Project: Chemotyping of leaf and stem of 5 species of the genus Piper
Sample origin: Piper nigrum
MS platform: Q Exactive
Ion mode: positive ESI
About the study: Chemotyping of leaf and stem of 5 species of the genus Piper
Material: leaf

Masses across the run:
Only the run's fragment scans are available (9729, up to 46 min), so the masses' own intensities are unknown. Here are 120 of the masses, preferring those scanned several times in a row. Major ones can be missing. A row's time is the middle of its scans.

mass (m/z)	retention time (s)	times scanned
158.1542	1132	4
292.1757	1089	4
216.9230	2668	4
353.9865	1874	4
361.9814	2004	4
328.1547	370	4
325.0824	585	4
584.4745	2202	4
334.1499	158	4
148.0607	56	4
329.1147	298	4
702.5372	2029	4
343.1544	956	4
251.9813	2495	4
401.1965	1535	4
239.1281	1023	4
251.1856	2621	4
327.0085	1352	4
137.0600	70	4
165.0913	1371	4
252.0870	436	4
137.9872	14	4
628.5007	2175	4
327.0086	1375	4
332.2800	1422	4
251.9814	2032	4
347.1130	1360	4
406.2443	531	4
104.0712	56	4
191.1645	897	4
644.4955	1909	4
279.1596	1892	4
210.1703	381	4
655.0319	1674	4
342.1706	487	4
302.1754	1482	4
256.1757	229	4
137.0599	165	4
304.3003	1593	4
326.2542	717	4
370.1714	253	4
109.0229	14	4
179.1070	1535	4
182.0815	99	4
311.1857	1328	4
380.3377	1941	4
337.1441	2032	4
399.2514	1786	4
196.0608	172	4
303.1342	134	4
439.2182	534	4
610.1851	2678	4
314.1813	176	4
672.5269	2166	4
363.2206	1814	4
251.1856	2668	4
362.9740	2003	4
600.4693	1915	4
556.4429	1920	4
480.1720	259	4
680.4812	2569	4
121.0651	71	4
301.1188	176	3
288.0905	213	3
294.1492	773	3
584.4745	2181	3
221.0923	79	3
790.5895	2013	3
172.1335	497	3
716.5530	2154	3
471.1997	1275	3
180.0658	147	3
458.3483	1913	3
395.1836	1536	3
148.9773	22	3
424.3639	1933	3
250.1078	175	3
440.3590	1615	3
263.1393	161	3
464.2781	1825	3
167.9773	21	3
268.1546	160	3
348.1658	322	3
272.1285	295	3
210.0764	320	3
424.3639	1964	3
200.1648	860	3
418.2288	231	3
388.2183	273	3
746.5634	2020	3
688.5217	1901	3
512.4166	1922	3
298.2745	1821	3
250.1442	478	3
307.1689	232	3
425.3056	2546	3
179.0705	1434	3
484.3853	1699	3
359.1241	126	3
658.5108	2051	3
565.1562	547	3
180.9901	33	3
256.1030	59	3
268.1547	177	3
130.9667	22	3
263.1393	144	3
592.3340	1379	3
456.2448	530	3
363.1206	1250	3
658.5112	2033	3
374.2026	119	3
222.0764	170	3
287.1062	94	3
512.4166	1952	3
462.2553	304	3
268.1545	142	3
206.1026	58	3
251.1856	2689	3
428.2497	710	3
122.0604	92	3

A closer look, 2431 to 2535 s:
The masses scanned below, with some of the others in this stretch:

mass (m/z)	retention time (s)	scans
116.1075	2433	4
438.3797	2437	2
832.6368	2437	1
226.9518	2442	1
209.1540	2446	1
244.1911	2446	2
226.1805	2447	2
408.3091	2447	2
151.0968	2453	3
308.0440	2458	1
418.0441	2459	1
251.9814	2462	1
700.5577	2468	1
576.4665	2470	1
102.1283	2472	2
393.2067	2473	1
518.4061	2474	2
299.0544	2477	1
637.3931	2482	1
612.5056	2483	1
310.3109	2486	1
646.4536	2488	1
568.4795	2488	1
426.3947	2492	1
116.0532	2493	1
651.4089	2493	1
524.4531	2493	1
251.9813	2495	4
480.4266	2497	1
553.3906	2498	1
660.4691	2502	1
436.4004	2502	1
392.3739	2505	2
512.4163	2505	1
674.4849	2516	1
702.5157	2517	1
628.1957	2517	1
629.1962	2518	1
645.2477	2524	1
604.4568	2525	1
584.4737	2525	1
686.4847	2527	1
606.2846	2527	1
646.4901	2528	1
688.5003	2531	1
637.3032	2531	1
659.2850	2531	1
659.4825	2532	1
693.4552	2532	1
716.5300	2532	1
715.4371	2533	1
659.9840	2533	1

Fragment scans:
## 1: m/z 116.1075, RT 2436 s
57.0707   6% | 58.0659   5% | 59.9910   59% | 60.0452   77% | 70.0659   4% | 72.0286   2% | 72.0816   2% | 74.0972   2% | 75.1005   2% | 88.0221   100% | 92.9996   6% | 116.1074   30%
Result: Composition C6H14NO+; not identified further. Some main peaks are unassigned, so the spectrum may be mixed.

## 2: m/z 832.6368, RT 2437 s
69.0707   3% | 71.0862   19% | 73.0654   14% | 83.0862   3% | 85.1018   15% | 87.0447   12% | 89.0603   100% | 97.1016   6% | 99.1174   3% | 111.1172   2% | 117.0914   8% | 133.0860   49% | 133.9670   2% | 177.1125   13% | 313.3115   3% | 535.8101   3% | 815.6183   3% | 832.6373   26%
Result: [M+NH4]+ of C42H86O14; a weak lead is CCCCCCCCCCCCCCCCOCCOCCOCCOCCOCCOCCOCCOCCOCCOCCOCCOCCOCCO or something close to it. Class: Organooxygen compounds.
Peak formulas, by exact mass:
m/z 832.6373 C42H90NO14+ (precursor)
m/z 177.1125 C8H17O4+
m/z 133.0860 C6H13O3+
m/z 117.0914 C6H13O2+
m/z 97.1016 C7H13+
m/z 89.0603 C4H9O2+
m/z 87.0447 C4H7O2+
m/z 85.1018 C6H13+
m/z 73.0654 C4H9O+
m/z 71.0862 C5H11+

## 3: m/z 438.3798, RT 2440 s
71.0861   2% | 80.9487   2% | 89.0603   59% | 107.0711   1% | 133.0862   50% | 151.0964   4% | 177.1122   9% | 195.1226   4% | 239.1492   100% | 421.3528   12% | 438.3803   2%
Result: Likely formula C23H48O6 ([M+NH4]+, ion C23H52NO6+).
Peak formulas, by exact mass:
m/z 438.3803 C23H52NO6+ (precursor)
m/z 421.3528 C23H49O6+
m/z 239.1492 C10H23O6+
m/z 151.0964 C6H15O4+
Structure candidates for C23H48O6 [M+NH4]+, most likely first:
2-[2-[2-[2-(2-tridecoxyethoxy)ethoxy]ethoxy]ethoxy]ethanol, CCCCCCCCCCCCCOCCOCCOCCOCCOCCO: 0.20
CCCCCCCCCCCC(C)OCCOCCOCCOCCOCCO (in silico): 0.11
something else: 0.69

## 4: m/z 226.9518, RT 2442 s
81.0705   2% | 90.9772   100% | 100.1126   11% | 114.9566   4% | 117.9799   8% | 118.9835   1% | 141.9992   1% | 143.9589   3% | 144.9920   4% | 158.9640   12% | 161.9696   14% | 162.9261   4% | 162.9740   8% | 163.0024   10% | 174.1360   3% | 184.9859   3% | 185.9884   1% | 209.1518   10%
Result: Likely salt cluster ion.

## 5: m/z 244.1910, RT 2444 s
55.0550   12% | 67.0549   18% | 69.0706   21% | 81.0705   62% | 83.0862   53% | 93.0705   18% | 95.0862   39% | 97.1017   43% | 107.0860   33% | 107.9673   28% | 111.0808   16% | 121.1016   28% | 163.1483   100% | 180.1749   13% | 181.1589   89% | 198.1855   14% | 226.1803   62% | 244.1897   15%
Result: Likely formula C13H25NO3 ([M+H]+, ion C13H26NO3+).
Peak formulas, by exact mass:
m/z 244.1897 C13H26NO3+ (precursor)
m/z 226.1803 C13H24NO2+
m/z 198.1855 C12H24NO+
m/z 181.1589 C12H21O+
m/z 180.1749 C12H22N+
m/z 163.1483 C12H19+
m/z 121.1016 C9H13+
m/z 111.0808 C7H11O+
m/z 107.0860 C8H11+
m/z 97.1017 C7H13+
m/z 95.0862 C7H11+
m/z 93.0705 C7H9+
m/z 83.0862 C6H11+
m/z 81.0705 C6H9+
m/z 69.0706 C5H9+
m/z 67.0549 C5H7+
m/z 55.0550 C4H7+
Structure candidates for C13H25NO3 [M+H]+, most likely first:
13-amino-13-oxotridecanoic acid, NC(=O)CCCCCCCCCCCC(=O)O (in silico): 0.13
something else: 0.87

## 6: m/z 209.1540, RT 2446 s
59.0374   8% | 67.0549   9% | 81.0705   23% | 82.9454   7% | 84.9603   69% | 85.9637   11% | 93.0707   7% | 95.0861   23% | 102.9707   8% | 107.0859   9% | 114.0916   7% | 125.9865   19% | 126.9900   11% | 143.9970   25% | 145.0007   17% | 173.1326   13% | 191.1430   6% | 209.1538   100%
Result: Composition C13H21O2+; not identified further.

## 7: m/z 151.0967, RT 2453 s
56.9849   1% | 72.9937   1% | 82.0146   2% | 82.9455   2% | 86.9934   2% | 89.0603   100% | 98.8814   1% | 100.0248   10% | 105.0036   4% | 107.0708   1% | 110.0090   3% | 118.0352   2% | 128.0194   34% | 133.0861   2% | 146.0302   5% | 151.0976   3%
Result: Likely Triethylene glycol, OCCOCCOCCO (C6H14O4, [M+H]+). Class: Organooxygen compounds.
Peak formulas, by exact mass:
m/z 151.0976 C6H15O4+ (precursor)
m/z 89.0603 C4H9O2+ (*CCOCCO)
Structure candidates for C6H14O4 [M+H]+, most likely first:
Triethylene glycol, OCCOCCOCCO: 0.80
something else: 0.20

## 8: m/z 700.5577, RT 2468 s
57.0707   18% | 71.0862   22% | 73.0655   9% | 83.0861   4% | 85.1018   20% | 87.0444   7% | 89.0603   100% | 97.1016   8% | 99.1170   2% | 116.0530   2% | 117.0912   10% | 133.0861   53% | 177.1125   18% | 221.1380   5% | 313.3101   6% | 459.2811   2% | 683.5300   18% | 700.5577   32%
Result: Likely formula C36H74O11 ([M+NH4]+, ion C36H78NO11+).
Peak formulas, by exact mass:
m/z 700.5577 C36H78NO11+ (precursor)
m/z 683.5300 C36H75O11+
m/z 313.3101 C20H41O2+
m/z 221.1380 C10H21O5+
m/z 177.1125 C8H17O4+
m/z 133.0861 C6H13O3+
m/z 117.0912 C6H13O2+
m/z 97.1016 C7H13+
m/z 89.0603 C4H9O2+
m/z 87.0444 C4H7O2+
m/z 85.1018 C6H13+
m/z 73.0655 C4H9O+
m/z 71.0862 C5H11+
m/z 57.0707 C4H9+
Structure candidates for C36H74O11 [M+NH4]+, most likely first:
CCCCCCCCCCCCCCCCOCCOCCOCCOCCOCCOCCOCCOCCOCCOCCO: 0.50
something else: 0.50

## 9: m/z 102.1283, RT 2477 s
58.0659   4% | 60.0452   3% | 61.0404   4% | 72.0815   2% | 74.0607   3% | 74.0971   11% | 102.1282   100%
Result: Composition C6H16N+; not identified further. Possibly formed in the source.
Peak formulas, by exact mass:
m/z 102.1282 C6H16N+ (precursor)
m/z 74.0971 C4H12N+
m/z 72.0815 C4H10N+
m/z 58.0659 C3H8N+

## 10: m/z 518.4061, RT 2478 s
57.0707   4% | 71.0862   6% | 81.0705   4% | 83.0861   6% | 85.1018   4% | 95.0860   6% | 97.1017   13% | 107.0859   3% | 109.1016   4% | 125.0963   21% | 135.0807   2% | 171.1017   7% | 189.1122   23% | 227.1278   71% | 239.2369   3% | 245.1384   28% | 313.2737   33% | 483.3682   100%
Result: Ion formula probably C28H56NO7+.
Peak formulas, by exact mass:
m/z 483.3682 C28H51O6+
m/z 313.2737 C19H37O3+
m/z 245.1384 C12H21O5+
m/z 227.1278 C12H19O4+
m/z 189.1122 C9H17O4+
m/z 171.1017 C9H15O3+
m/z 125.0963 C8H13O+
m/z 97.1017 C7H13+
m/z 95.0860 C7H11+
m/z 83.0861 C6H11+
m/z 71.0862 C5H11+
m/z 57.0707 C4H9+

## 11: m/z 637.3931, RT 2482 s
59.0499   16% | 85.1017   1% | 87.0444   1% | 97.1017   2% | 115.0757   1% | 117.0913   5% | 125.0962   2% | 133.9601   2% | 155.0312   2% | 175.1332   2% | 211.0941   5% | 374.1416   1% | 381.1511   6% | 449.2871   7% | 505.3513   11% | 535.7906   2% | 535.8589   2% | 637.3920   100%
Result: Losses from the precursor: C5H8O4 to 505.3513. Fragments with one fitting formula: 125.0962 C8H13O+, 117.0913 C6H13O2+, 115.0757 C6H11O2+, 97.1017 C7H13+, 87.0444 C4H7O2+, 85.1017 C6H13+.

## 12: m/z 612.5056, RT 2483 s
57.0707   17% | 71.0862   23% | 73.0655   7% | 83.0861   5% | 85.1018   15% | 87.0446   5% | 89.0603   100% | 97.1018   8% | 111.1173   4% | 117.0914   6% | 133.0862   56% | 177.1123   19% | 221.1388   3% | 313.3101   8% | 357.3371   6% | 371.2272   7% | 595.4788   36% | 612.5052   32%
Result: Likely formula C32H66O9 ([M+NH4]+, ion C32H70NO9+).
Peak formulas, by exact mass:
m/z 612.5052 C32H70NO9+ (precursor)
m/z 595.4788 C32H67O9+
m/z 313.3101 C20H41O2+
m/z 117.0914 C6H13O2+
m/z 111.1173 C8H15+
m/z 97.1018 C7H13+
m/z 87.0446 C4H7O2+
m/z 85.1018 C6H13+
m/z 83.0861 C6H11+
m/z 73.0655 C4H9O+
m/z 71.0862 C5H11+
m/z 57.0707 C4H9+
Structure candidates for C32H66O9 [M+NH4]+, most likely first:
CCCCCCCCCCCCCCCCOCCOCCOCCOCCOCCOCCOCCOCCO: 0.49
something else: 0.51

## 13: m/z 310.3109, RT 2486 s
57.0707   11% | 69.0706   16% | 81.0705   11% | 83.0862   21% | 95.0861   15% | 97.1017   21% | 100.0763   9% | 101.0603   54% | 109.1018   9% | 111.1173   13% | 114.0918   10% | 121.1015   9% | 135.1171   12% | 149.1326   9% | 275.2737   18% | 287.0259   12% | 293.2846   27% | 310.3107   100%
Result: Composition C20H40NO+; not identified further.
Peak formulas, by exact mass:
m/z 310.3107 C20H40NO+ (precursor)
m/z 293.2846 C20H37O+
m/z 275.2737 C20H35+
m/z 149.1326 C11H17+
m/z 135.1171 C10H15+
m/z 121.1015 C9H13+
m/z 114.0918 C6H12NO+
m/z 111.1173 C8H15+
m/z 109.1018 C8H13+
m/z 100.0763 C5H10NO+
m/z 97.1017 C7H13+
m/z 95.0861 C7H11+
m/z 83.0862 C6H11+
m/z 81.0705 C6H9+
m/z 69.0706 C5H9+
m/z 57.0707 C4H9+

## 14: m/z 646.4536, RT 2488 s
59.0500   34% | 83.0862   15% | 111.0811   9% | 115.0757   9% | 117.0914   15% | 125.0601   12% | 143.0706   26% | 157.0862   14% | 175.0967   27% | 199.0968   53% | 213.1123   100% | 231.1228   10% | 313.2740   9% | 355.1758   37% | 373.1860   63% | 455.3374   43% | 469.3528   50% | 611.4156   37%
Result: Ion formula probably C34H64NO10+.
Peak formulas, by exact mass:
m/z 611.4156 C34H59O9+
m/z 469.3528 C27H49O6+
m/z 455.3374 C26H47O6+
m/z 373.1860 C18H29O8+
m/z 355.1758 C18H27O7+
m/z 313.2740 C19H37O3+
m/z 231.1228 C11H19O5+
m/z 213.1123 C11H17O4+
m/z 199.0968 C10H15O4+
m/z 175.0967 C8H15O4+
m/z 157.0862 C8H13O3+
m/z 143.0706 C7H11O3+
m/z 125.0601 C7H9O2+
m/z 117.0914 C6H13O2+
m/z 115.0757 C6H11O2+
m/z 111.0811 C7H11O+
m/z 83.0862 C6H11+
m/z 59.0500 C3H7O+

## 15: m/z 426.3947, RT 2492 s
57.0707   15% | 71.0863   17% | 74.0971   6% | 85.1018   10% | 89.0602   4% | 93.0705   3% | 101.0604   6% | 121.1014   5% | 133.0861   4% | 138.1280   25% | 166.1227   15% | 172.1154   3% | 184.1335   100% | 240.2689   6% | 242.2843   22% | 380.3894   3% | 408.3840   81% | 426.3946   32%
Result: Likely formula C26H51NO3 ([M+H]+, ion C26H52NO3+). Class: Fatty Acyls.
Peak formulas, by exact mass:
m/z 426.3946 C26H52NO3+ (precursor)
m/z 408.3840 C26H50NO2+
m/z 242.2843 C16H36N+
m/z 240.2689 C16H34N+
m/z 184.1335 C10H18NO2+
m/z 166.1227 C10H16NO+
m/z 138.1280 C9H16N+
m/z 121.1014 C9H13+
m/z 101.0604 C5H9O2+
m/z 85.1018 C6H13+
m/z 74.0971 C4H12N+
m/z 71.0863 C5H11+
m/z 57.0707 C4H9+
Structure candidates for C26H51NO3 [M+H]+, most likely first:
CCCCCCCCCCCCCCCCNC(=O)CCCCCCCCC(=O)O (in silico): 0.20
something else: 0.80

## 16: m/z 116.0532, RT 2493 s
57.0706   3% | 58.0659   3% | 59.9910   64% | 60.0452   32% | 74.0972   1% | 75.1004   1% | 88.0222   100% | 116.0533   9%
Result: Composition C5H10NS+; not identified further. Possibly formed in the source.
Peak formulas, by exact mass:
m/z 116.0533 C5H10NS+ (precursor)
m/z 88.0222 C3H6NS+
m/z 59.9910 CH2NS+

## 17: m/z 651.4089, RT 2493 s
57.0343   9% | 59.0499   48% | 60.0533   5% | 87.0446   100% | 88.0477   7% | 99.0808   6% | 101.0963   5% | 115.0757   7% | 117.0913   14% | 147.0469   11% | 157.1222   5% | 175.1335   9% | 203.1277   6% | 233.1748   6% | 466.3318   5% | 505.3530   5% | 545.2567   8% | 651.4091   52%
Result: Fragments with one fitting formula: 117.0913 C6H13O2+, 115.0757 C6H11O2+, 101.0963 C6H13O+, 99.0808 C6H11O+, 87.0446 C4H7O2+.

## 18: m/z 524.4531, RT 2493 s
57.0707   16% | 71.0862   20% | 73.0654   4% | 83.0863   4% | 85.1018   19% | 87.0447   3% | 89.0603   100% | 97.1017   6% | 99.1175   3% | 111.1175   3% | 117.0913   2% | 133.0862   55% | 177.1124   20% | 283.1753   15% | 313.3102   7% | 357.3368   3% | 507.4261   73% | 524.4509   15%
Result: Likely formula C28H58O7 ([M+NH4]+, ion C28H62NO7+).
Peak formulas, by exact mass:
m/z 524.4509 C28H62NO7+ (precursor)
m/z 507.4261 C28H59O7+
m/z 283.1753 C12H27O7+
m/z 97.1017 C7H13+
m/z 85.1018 C6H13+
m/z 83.0863 C6H11+
m/z 73.0654 C4H9O+
m/z 71.0862 C5H11+
m/z 57.0707 C4H9+
Structure candidates for C28H58O7 [M+NH4]+, most likely first:
CCCCCCCCCCCCCCCCOCCOCCOCCOCCOCCOCCO: 0.49
something else: 0.51

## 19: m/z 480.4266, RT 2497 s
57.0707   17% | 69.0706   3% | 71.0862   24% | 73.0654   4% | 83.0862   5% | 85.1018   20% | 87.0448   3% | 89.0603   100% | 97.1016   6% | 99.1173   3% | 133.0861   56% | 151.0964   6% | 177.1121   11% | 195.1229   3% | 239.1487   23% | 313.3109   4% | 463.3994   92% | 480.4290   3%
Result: Likely formula C26H54O6 ([M+NH4]+, ion C26H58NO6+). Class: Organooxygen compounds.
Peak formulas, by exact mass:
m/z 480.4290 C26H58NO6+ (precursor)
m/z 463.3994 C26H55O6+
m/z 239.1487 C10H23O6+
m/z 151.0964 C6H15O4+
m/z 97.1016 C7H13+
m/z 85.1018 C6H13+
m/z 83.0862 C6H11+
m/z 73.0654 C4H9O+
m/z 71.0862 C5H11+
m/z 57.0707 C4H9+
Structure candidates for C26H54O6 [M+NH4]+, most likely first:
2-[2-[2-[2-(2-hexadecoxyethoxy)ethoxy]ethoxy]ethoxy]ethanol, CCCCCCCCCCCCCCCCOCCOCCOCCOCCOCCO: 0.48
something else: 0.52

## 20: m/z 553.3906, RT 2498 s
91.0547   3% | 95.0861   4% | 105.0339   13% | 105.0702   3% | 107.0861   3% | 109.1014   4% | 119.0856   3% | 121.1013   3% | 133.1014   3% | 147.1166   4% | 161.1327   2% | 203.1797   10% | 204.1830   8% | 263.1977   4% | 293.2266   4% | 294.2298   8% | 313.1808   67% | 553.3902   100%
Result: Candidate ion formulas, none certain: C35H53O5+, score 0.33. Fragments with one fitting formula: 109.1014 C8H13+, 95.0861 C7H11+.

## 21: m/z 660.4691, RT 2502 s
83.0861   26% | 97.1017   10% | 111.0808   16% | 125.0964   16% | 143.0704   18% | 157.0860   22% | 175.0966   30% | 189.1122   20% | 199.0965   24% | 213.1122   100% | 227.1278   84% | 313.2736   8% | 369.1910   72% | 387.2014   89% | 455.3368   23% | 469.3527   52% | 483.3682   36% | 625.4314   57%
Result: Ion formula probably C35H66NO10+.
Peak formulas, by exact mass:
m/z 625.4314 C35H61O9+
m/z 483.3682 C28H51O6+
m/z 469.3527 C27H49O6+
m/z 455.3368 C26H47O6+
m/z 387.2014 C19H31O8+
m/z 313.2736 C19H37O3+
m/z 227.1278 C12H19O4+
m/z 213.1122 C11H17O4+
m/z 199.0965 C10H15O4+
m/z 189.1122 C9H17O4+
m/z 175.0966 C8H15O4+
m/z 157.0860 C8H13O3+
m/z 143.0704 C7H11O3+
m/z 125.0964 C8H13O+
m/z 111.0808 C7H11O+
m/z 97.1017 C7H13+
m/z 83.0861 C6H11+

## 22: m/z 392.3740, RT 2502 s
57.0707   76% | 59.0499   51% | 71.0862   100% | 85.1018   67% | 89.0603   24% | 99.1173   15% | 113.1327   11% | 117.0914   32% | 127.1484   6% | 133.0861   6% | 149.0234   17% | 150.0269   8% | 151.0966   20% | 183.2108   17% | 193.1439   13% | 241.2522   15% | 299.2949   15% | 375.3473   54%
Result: Likely formula C22H46O4 ([M+NH4]+, ion C22H50NO4+).
Peak formulas, by exact mass:
m/z 375.3473 C22H47O4+
m/z 299.2949 C19H39O2+
m/z 193.1439 C9H21O4+
m/z 183.2108 C13H27+
m/z 151.0966 C6H15O4+
m/z 127.1484 C9H19+
m/z 117.0914 C6H13O2+
m/z 113.1327 C8H17+
m/z 99.1173 C7H15+
m/z 85.1018 C6H13+
m/z 71.0862 C5H11+
m/z 59.0499 C3H7O+
m/z 57.0707 C4H9+
Structure candidates for C22H46O4 [M+NH4]+, most likely first:
CCCCCCCCCCCCCOCC(C)OCC(C)OCC(C)O (in silico): 0.10
something else: 0.90

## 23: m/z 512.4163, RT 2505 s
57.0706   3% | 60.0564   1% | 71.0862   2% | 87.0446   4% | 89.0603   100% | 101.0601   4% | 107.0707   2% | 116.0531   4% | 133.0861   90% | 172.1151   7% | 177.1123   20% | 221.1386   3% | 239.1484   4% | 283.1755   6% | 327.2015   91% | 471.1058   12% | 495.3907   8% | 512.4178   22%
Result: Likely formula C26H54O8 ([M+NH4]+, ion C26H58NO8+). Class: Organooxygen compounds.
Peak formulas, by exact mass:
m/z 512.4178 C26H58NO8+ (precursor)
m/z 495.3907 C26H55O8+
m/z 327.2015 C14H31O8+
m/z 283.1755 C12H27O7+
m/z 239.1484 C10H23O6+
m/z 177.1123 C8H17O4+
m/z 133.0861 C6H13O3+
m/z 101.0601 C5H9O2+
m/z 89.0603 C4H9O2+

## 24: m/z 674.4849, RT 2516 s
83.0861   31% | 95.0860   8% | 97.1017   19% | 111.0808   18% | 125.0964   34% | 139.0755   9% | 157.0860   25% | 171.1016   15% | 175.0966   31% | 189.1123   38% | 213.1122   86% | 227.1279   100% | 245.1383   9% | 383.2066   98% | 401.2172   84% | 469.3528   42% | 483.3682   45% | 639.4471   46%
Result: Ion formula probably C36H68NO10+.
Peak formulas, by exact mass:
m/z 639.4471 C36H63O9+
m/z 483.3682 C28H51O6+
m/z 469.3528 C27H49O6+
m/z 401.2172 C20H33O8+
m/z 245.1383 C12H21O5+
m/z 227.1279 C12H19O4+
m/z 213.1122 C11H17O4+
m/z 189.1123 C9H17O4+
m/z 175.0966 C8H15O4+
m/z 171.1016 C9H15O3+
m/z 157.0860 C8H13O3+
m/z 139.0755 C8H11O2+
m/z 125.0964 C8H13O+
m/z 111.0808 C7H11O+
m/z 97.1017 C7H13+
m/z 95.0860 C7H11+
m/z 83.0861 C6H11+

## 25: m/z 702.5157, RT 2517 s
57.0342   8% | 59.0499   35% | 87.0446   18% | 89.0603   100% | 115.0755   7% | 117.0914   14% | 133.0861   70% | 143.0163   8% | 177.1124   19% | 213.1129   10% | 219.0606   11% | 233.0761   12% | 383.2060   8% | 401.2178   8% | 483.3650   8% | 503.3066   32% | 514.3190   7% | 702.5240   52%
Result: Fragments with one fitting formula: 133.0861 C6H13O3+, 117.0914 C6H13O2+, 115.0755 C6H11O2+, 89.0603 C4H9O2+, 87.0446 C4H7O2+. Commonly read as 133.0861 (polyethylene glycol unit), 89.0603 (polyethylene glycol unit), though other structures fit.

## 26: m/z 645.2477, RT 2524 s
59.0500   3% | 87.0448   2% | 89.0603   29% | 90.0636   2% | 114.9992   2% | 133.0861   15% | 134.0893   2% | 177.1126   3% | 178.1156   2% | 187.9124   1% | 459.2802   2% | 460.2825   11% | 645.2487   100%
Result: Fragments with one fitting formula: 133.0861 C6H13O3+, 89.0603 C4H9O2+. Commonly read as 133.0861 (polyethylene glycol unit), 89.0603 (polyethylene glycol unit), though other structures fit.

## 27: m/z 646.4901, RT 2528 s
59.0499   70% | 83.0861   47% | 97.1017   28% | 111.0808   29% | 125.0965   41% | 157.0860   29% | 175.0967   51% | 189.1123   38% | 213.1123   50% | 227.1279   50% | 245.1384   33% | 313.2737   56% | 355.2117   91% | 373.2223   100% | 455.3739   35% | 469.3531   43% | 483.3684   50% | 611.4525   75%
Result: Ion formula probably C35H68NO9+.
Peak formulas, by exact mass:
m/z 611.4525 C35H63O8+
m/z 483.3684 C28H51O6+
m/z 469.3531 C27H49O6+
m/z 455.3739 C27H51O5+
m/z 373.2223 C19H33O7+
m/z 355.2117 C19H31O6+
m/z 313.2737 C19H37O3+
m/z 245.1384 C12H21O5+
m/z 227.1279 C12H19O4+
m/z 213.1123 C11H17O4+
m/z 189.1123 C9H17O4+
m/z 175.0967 C8H15O4+
m/z 157.0860 C8H13O3+
m/z 125.0965 C8H13O+
m/z 111.0808 C7H11O+
m/z 97.1017 C7H13+
m/z 83.0861 C6H11+
m/z 59.0499 C3H7O+

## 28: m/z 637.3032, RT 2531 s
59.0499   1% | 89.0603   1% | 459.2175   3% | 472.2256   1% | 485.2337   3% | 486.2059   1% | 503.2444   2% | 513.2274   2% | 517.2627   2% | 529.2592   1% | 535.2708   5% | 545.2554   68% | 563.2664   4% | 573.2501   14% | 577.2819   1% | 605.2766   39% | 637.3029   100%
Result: Likely formula C37H40N4O6 ([M+H]+, ion C37H41N4O6+). Class: Tetrapyrroles and derivatives.
Peak formulas, by exact mass:
m/z 637.3029 C37H41N4O6+ (precursor)
m/z 605.2766 C36H37N4O5+
m/z 573.2501 C35H33N4O4+
m/z 563.2664 C34H35N4O4+
m/z 545.2554 C34H33N4O3+
m/z 535.2708 C33H35N4O3+
m/z 459.2175 C29H31O5+
Structure candidates for C37H40N4O6 [M+H]+, most likely first:
C=Cc1c(C)c2cc3nc(c(CC(=O)OC)c4nc(cc5[nH]c(cc1[nH]2)c(C)c5CC)C(C)=C4C(=O)OC)C(=CCC(=O)OC)C3C: 0.26
C=Cc1c(C)c2cc3nc(c(CCC(=O)OC)c4nc(cc5[nH]c(cc1[nH]2)c(C)c5CC)C(C)=C4C(=O)OC)C(CCC(=O)O)=C3C: 0.03
something else: 0.71

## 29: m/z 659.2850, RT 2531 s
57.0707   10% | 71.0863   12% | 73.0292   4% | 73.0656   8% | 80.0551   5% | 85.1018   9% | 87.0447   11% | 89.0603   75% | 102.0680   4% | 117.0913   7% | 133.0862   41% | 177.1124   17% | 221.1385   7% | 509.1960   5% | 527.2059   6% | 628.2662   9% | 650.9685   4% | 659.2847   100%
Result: Appears at about the same time as scan 28, and the two masses fit one molecule, C37H40N4O6, as [M+H]+ there and [M+Na]+ here. So this ion is probably C37H40N4NaO6+.
Peak formulas, by exact mass:
m/z 659.2847 C37H40N4NaO6+ (precursor)
m/z 628.2662 C36H37N4NaO5+•
m/z 527.2059 C31H28N4NaO3+
m/z 117.0913 C6H13O2+
m/z 87.0447 C4H7O2+
m/z 85.1018 C6H13+
m/z 73.0656 C4H9O+
m/z 73.0292 C3H5O2+
m/z 71.0863 C5H11+
m/z 57.0707 C4H9+

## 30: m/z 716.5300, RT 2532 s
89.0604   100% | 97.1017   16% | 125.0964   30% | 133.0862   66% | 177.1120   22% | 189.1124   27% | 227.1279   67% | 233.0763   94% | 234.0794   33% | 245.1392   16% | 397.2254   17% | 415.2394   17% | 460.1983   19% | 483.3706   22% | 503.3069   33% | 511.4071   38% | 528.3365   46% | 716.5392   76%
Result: Fragments with one fitting formula: 133.0862 C6H13O3+, 125.0964 C8H13O+, 97.1017 C7H13+, 89.0604 C4H9O2+. Commonly read as 133.0862 (polyethylene glycol unit), 89.0604 (polyethylene glycol unit), though other structures fit.

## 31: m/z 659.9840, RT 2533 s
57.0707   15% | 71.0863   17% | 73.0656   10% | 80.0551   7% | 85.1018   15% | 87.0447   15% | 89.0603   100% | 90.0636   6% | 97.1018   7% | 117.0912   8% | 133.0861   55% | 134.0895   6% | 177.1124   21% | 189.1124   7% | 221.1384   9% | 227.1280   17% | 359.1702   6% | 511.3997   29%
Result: Fragments with one fitting formula: 133.0861 C6H13O3+, 117.0912 C6H13O2+, 97.1018 C7H13+, 89.0603 C4H9O2+, 87.0447 C4H7O2+, 85.1018 C6H13+. Commonly read as 133.0861 (polyethylene glycol unit), 89.0603 (polyethylene glycol unit), though other structures fit.

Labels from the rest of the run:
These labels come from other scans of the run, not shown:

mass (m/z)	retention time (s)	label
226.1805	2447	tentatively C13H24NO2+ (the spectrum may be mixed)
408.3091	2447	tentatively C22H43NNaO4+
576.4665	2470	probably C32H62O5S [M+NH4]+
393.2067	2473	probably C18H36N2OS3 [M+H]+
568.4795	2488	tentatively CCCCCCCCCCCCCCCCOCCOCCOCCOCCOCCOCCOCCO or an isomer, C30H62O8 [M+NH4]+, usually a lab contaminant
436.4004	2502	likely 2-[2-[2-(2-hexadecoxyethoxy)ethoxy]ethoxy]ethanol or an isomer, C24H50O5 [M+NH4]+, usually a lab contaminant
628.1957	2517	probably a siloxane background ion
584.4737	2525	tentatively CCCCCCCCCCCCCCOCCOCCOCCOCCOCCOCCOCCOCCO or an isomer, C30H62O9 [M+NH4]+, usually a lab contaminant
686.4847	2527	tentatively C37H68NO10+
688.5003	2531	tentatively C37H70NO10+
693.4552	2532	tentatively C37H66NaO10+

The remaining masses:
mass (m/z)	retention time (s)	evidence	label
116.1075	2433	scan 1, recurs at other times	probably C6H14NO+ (the spectrum may be mixed) (perhaps background, or a peak's tail)
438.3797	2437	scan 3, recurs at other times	probably C23H48O6 [M+NH4]+ (perhaps background, or a peak's tail)
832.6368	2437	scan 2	tentatively CCCCCCCCCCCCCCCCOCCOCCOCCOCCOCCOCCOCCOCCOCCOCCOCCOCCOCCO or an isomer, C42H86O14 [M+NH4]+, usually a lab contaminant
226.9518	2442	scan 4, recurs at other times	probably a salt cluster ion (perhaps background, or a peak's tail)
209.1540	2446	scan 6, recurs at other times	probably C13H21O2+ (perhaps background, or a peak's tail)
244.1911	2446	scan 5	probably C13H25NO3 [M+H]+
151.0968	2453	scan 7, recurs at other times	likely Triethylene glycol, C6H14O4 [M+H]+, usually a lab contaminant (perhaps background, or a peak's tail)
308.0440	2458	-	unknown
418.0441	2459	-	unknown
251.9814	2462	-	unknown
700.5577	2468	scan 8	probably C36H74O11 [M+NH4]+
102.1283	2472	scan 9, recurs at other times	C6H16N+ (perhaps background, or a peak's tail)
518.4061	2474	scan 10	tentatively C28H56NO7+
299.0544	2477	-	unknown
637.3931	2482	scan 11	unknown
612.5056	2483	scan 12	probably C32H66O9 [M+NH4]+, in a PEG-type series, so probably a contaminant
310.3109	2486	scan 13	C20H40NO+
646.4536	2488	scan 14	tentatively C34H64NO10+
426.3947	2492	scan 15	probably C26H51NO3 [M+H]+
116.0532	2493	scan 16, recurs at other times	C5H10NS+ (perhaps background, or a peak's tail)
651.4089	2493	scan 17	unknown
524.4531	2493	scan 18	probably C28H58O7 [M+NH4]+, in a PEG-type series, so probably a contaminant
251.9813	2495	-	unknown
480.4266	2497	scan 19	probably C26H54O6 [M+NH4]+, in a PEG-type series, so probably a contaminant
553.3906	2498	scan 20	unknown
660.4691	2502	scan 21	tentatively C35H66NO10+
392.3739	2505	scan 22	probably C22H46O4 [M+NH4]+, in a PEG-type series, so probably a contaminant
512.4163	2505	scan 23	probably C26H54O8 [M+NH4]+
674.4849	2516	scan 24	tentatively C36H68NO10+
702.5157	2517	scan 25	unknown
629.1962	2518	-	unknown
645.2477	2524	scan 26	unknown
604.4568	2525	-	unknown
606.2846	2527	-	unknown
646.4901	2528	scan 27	tentatively C35H68NO9+
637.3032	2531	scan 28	probably C37H40N4O6 [M+H]+
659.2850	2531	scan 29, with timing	probably [M+Na]+ of the molecule that gives 637.3032 (C37H40N4O6)
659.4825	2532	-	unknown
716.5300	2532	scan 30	unknown
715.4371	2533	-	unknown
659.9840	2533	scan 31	unknown

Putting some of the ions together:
- At 2531 s, 2 masses probably come from one molecule, C37H40N4O6: 637.3032 [M+H]+ and 659.2850 [M+Na]+.